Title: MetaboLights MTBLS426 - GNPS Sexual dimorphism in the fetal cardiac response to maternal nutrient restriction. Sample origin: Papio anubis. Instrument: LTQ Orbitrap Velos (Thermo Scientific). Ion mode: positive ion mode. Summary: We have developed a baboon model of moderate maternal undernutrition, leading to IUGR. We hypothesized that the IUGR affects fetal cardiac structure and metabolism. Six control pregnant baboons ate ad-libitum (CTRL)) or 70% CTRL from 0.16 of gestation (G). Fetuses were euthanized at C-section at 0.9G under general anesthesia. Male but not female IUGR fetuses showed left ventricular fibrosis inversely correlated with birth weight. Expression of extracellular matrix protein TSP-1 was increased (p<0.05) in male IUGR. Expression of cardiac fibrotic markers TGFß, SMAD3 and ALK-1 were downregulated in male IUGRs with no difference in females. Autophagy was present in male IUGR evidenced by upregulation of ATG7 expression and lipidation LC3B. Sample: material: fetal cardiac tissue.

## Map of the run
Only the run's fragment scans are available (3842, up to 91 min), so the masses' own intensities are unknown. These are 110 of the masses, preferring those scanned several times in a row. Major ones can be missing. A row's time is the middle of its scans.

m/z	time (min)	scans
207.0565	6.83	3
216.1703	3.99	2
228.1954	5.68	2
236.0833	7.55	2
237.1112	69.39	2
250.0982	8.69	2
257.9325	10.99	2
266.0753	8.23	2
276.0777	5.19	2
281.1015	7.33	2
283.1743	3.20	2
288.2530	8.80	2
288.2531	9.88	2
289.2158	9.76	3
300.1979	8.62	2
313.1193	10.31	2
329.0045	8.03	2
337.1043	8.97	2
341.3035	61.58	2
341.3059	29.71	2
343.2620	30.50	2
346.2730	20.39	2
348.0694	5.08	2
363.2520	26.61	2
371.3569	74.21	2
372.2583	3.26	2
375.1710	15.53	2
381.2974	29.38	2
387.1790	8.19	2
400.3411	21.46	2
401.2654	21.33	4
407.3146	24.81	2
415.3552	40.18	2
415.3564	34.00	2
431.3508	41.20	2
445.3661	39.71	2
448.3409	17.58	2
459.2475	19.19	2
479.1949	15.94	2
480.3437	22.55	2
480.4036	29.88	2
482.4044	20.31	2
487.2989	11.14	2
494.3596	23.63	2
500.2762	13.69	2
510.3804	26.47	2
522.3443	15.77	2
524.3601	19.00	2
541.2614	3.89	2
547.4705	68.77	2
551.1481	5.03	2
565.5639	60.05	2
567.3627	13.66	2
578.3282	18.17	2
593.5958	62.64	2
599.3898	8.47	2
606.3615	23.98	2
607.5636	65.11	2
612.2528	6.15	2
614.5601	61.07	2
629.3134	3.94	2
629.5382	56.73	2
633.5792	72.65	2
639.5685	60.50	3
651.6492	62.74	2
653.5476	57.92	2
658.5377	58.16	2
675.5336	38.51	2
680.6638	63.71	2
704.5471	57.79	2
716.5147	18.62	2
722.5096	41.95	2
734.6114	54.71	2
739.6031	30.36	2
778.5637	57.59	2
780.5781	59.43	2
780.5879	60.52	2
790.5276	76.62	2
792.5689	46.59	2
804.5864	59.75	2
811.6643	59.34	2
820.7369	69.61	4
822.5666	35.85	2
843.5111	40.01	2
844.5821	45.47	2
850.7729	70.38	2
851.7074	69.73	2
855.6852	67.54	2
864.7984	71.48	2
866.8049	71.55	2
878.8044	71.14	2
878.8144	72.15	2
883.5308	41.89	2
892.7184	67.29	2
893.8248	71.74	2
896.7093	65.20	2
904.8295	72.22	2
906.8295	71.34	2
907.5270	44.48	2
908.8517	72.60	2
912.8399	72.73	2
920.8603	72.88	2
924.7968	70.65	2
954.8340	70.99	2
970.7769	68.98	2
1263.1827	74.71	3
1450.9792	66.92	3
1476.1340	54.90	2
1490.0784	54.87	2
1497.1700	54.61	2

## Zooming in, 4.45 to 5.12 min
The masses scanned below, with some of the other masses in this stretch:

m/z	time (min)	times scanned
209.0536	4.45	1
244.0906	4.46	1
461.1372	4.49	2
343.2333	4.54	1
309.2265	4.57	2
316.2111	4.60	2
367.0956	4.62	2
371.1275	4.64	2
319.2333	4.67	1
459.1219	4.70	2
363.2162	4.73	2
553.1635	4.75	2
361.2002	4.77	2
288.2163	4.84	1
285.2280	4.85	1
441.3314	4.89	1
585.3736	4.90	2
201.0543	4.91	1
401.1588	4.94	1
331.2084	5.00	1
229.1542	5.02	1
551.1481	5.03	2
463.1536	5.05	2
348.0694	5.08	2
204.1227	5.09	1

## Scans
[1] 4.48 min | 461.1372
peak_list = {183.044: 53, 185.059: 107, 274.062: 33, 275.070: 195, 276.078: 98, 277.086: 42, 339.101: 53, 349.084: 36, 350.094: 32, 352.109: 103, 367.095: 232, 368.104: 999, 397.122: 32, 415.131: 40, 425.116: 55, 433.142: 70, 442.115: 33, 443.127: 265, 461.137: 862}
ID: Mass differences fit H2O to 443.127. Tentative formulas, best first: C30H21O5+, score 0.80; C27H22FO6+, score 0.13. Under C30H21O5+: fragment formulas: 443.127 C30H19O4+, 367.095 C24H15O4+. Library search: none.

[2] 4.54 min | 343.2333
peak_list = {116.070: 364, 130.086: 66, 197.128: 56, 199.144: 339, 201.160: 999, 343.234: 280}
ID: Low-mass fragments fit 130.086 C6H12NO2+, 116.070 C5H10NO2+. Tentative formulas, best first: C16H31N4O4+, score 0.70. Top candidate: [M+H]+ of C16H30N4O4. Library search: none.

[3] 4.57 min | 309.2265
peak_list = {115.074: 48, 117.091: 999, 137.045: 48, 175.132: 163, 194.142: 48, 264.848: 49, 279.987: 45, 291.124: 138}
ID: Ion C15H33O6+, likely [M+H]+ of C15H32O6; structure open. Likely class: Organooxygen compounds.
Ranked candidates for C15H32O6 [M+H]+: PPG (5), CC(O)COC(C)COC(C)COC(C)COC(C)CO (0.19) | OCCCOCCCOCCCOCCCOCCCO (0.10) | CC(O)COCC(C)OC(C)COCC(C)OC(C)CO (0.08) | CC(O)COC(C)COCC(C)OCC(C)OCC(C)O (0.05) | CC(O)COCC(C)OCC(C)OCC(C)OCC(C)O (in silico) (0.03) | something else (0.55)

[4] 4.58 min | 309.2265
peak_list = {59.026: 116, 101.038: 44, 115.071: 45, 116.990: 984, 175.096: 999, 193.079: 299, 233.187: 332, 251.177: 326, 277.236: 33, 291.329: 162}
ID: Composition C15H33O6+; not identified further. A better scan would help confirm this. Much of the strong signal is not assigned to this ion.

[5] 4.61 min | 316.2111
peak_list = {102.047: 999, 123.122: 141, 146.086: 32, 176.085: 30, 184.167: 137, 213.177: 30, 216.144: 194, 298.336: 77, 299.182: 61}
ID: Composition C16H30NO5+; not identified further. A better scan would help confirm this.

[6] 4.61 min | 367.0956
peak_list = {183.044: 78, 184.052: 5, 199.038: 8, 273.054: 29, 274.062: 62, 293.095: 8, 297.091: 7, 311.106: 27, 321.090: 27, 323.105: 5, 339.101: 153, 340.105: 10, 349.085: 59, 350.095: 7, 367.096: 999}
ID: Ion C24H15O4+, likely [M+H]+ of C24H14O4; structure open.
Ranked candidates for C24H14O4 [M+H]+: 1-(2-hydroxydibenzofuran-1-yl)dibenzofuran-2-ol, Oc1ccc2oc3ccccc3c2c1-c1c(O)ccc2oc3ccccc3c12 (0.26) | 1-dibenzo-p-dioxin-1-yldibenzo-p-dioxin, c1ccc2c(c1)Oc1cccc(-c3cccc4c3Oc3ccccc3O4)c1O2 (0.05) | Oc1ccc2ccc3occc3c2c1-c1c(O)ccc2ccc3occc3c12 (0.05) | something else (0.64)

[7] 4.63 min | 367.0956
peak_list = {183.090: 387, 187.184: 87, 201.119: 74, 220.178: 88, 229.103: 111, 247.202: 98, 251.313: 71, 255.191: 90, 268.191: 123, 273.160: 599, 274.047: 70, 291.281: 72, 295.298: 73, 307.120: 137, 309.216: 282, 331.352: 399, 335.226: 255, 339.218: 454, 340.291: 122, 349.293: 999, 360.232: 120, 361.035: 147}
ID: Composition C24H15O4+; not identified further. A better scan would help confirm this. Much of the strong signal is not assigned to this ion.

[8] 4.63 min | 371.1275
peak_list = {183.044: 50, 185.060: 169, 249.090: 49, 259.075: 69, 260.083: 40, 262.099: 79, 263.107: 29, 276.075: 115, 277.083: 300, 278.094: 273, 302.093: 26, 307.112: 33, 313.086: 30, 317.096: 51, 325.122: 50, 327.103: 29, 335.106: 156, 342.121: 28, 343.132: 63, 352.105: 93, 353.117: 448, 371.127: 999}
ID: Mass differences fit H2O to 353.117, 2 H2O to 335.106, CH2O2 to 325.122, 3 H2O to 317.096. Peaks explained: 353.117 C24H17O3+, 185.060 C12H9O2+. Tentative composition C24H19O4+.

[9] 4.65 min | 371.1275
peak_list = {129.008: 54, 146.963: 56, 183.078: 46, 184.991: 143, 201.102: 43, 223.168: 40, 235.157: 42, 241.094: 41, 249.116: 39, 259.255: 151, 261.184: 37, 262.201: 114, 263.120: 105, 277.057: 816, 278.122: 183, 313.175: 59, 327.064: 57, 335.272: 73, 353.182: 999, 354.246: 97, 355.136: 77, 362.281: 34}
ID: Tentative composition C24H19O4+. A better scan would help confirm this. Much of the strong signal is not assigned to this ion.

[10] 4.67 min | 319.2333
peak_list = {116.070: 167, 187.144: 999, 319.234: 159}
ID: Ion C14H31N4O4+, likely [M+H]+ of C14H30N4O4; structure open.
Ranked candidates for C14H30N4O4 [M+H]+: COC(=O)NCCCNCCCCNCCCNC(=O)OC (in silico) (0.20) | something else (0.80)

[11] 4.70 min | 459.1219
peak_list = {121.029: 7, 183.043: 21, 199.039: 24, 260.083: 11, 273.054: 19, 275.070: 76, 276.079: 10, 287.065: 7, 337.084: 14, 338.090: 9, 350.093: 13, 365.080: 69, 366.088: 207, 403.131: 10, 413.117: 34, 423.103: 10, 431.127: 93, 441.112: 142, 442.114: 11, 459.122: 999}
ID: Mass differences fit H2O to 441.112, CO to 431.127, CH2O2 to 413.117. Assigned ions: 441.112 C30H17O4+, 431.127 C29H19O4+, 413.117 C29H17O3+, 365.080 C24H13O4+, 275.070 C18H11O3+, 199.039 C12H7O3+. Tentative composition C30H19O5+.

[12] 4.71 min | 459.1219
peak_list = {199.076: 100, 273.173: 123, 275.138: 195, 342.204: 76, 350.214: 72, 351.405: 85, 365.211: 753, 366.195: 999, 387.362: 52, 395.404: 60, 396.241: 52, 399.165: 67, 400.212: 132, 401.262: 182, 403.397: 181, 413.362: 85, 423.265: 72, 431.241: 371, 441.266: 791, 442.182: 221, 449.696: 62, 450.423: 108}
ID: Tentative composition C30H19O5+. A better scan would help confirm this. Much of the strong signal is not assigned to this ion.

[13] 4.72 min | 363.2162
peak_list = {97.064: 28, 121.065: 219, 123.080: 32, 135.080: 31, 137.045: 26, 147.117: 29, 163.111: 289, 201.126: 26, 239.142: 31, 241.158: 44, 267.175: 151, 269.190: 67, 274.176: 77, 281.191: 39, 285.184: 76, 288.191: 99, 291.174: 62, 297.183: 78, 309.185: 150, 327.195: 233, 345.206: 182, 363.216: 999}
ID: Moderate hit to Hydrocortisone, CC12CCC(=O)C=C1CCC1C2C(O)CC2(C)C1CCC2(O)C(=O)CO; C21H30O5 as [M+H]+. The formula is firmer than the structure. (Steroids and steroid derivatives)

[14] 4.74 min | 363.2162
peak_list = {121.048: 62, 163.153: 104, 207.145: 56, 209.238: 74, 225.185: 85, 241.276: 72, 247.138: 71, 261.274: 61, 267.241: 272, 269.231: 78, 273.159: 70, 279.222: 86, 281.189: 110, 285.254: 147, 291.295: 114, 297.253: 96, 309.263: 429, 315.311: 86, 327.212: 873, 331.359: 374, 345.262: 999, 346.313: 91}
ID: Composition C21H31O5+; not identified further. A better scan would help confirm this. Much of the strong signal is not assigned to this ion.

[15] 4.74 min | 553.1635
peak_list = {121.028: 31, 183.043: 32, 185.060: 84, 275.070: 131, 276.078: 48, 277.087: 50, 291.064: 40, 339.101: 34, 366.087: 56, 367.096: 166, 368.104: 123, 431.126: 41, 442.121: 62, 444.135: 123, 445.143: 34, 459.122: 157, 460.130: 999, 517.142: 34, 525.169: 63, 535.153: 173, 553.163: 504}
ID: Mass differences fit H2O to 535.153. Tentative formulas, best first: C36H25O6+, score 0.81. Under C36H25O6+: fragments: 535.153 C36H23O5+, 459.122 C30H19O5+, 367.096 C24H15O4+, 275.070 C18H11O3+. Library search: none.

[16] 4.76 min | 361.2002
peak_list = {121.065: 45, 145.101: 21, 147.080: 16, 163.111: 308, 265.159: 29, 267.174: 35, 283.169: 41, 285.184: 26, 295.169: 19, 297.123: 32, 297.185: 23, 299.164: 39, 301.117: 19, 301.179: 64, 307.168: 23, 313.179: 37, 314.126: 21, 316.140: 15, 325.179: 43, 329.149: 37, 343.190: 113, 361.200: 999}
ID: Assigned product ions: 343.190 C21H27O4+, 163.111 C11H15O+. Formula C21H28O5, ion [M+H]+. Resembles Cortisone (CC12CCC(=O)C=C1CCC1C2C(=O)CC2(C)C1CCC2(O)C(=O)CO) but not peak for peak; possibly an isomer. (Lipids and lipid-like molecules / Steroids and steroid derivatives)

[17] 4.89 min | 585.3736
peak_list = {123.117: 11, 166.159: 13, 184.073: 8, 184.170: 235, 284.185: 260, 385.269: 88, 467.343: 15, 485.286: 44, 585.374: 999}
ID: Tentative formulas, best first: C30H53N2O9+, score 0.12. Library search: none.

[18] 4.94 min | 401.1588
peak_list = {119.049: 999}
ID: Ion C22H25O7+, likely [M+H]+ of C22H24O7; structure open. Likely class: Benzene and substituted derivatives.

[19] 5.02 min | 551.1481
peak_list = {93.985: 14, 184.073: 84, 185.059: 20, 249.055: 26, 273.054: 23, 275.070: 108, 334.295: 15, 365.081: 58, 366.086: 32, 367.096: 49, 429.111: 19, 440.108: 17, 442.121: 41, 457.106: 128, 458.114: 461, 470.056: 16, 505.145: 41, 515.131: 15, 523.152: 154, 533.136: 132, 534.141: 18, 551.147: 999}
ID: Mass differences fit CO to 523.152. Tentative formulas, best first: C24H27N2O13+, score 0.72. Top candidate: [M+H]+ of C24H26N2O13. Under C24H27N2O13+: peaks explained: 533.136 C24H25N2O12+, 523.152 C23H27N2O12+, 457.106 C18H21N2O12+, 365.081 C12H17N2O11+. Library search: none.

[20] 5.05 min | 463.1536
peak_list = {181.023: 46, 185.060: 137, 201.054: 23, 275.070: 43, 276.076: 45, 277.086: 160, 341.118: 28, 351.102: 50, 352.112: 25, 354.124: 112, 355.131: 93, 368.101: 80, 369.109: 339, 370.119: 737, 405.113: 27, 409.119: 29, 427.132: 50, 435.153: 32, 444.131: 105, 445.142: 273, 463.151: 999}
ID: Mass differences fit H2O to 445.142. Tentative formulas, best first: C22H27N2O7S+, score 0.09. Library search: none.

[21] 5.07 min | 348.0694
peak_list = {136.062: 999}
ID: [M+H]+ of C10H14N5O7P; a weak lead is adenosine 5'-monophosphate, Nc1ncnc2c1ncn2C1OC(COP(=O)(O)O)C(O)C1O or something close to it.
Ranked candidates for C10H14N5O7P [M+H]+: adenosine 5'-monophosphate, Nc1ncnc2c1ncn2C1OC(COP(=O)(O)O)C(O)C1O (0.48) | 2'-Adenylic acid, Nc1ncnc2c1ncn2C1OC(CO)C(O)C1OP(=O)(O)O (0.09) | 3'-AMP, Nc1ncnc2c1ncn2C1OC(CO)C(OP(=O)(O)O)C1O (0.05) | Alpha-adenosine monophosphate, Nc1ncnc2ncn(C3OC(COP(=O)(O)O)C(O)C3O)c12 (0.04) | something else (0.34)

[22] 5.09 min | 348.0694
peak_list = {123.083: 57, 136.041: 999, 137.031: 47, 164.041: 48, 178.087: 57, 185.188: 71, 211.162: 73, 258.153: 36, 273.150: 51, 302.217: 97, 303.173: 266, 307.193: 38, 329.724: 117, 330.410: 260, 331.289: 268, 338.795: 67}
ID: Tentative composition C10H15N5O7P+. A better scan would help confirm this.

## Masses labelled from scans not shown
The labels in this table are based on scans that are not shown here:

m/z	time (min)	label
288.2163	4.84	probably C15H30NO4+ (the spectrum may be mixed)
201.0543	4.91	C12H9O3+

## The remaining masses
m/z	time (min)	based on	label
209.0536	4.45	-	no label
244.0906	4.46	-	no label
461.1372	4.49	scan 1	no label
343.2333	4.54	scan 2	no label
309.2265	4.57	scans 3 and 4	probably C15H32O6 [M+H]+
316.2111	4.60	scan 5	probably C16H30NO5+
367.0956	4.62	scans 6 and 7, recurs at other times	probably C24H14O4 [M+H]+ (perhaps background, or a peak's tail)
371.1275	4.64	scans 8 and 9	tentatively C24H19O4+
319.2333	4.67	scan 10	probably C14H30N4O4 [M+H]+
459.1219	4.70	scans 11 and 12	tentatively C30H19O5+
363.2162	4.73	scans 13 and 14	tentatively Hydrocortisone or an isomer, C21H30O5 [M+H]+
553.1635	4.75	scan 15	no label
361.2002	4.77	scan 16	tentatively Cortisone or an isomer, C21H28O5 [M+H]+
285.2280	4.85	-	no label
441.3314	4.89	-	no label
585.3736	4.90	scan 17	no label
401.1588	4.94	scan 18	probably C22H24O7 [M+H]+
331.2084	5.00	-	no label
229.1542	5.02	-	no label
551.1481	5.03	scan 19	no label
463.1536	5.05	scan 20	no label
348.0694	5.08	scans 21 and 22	tentatively adenosine 5'-monophosphate or an isomer, C10H14N5O7P [M+H]+
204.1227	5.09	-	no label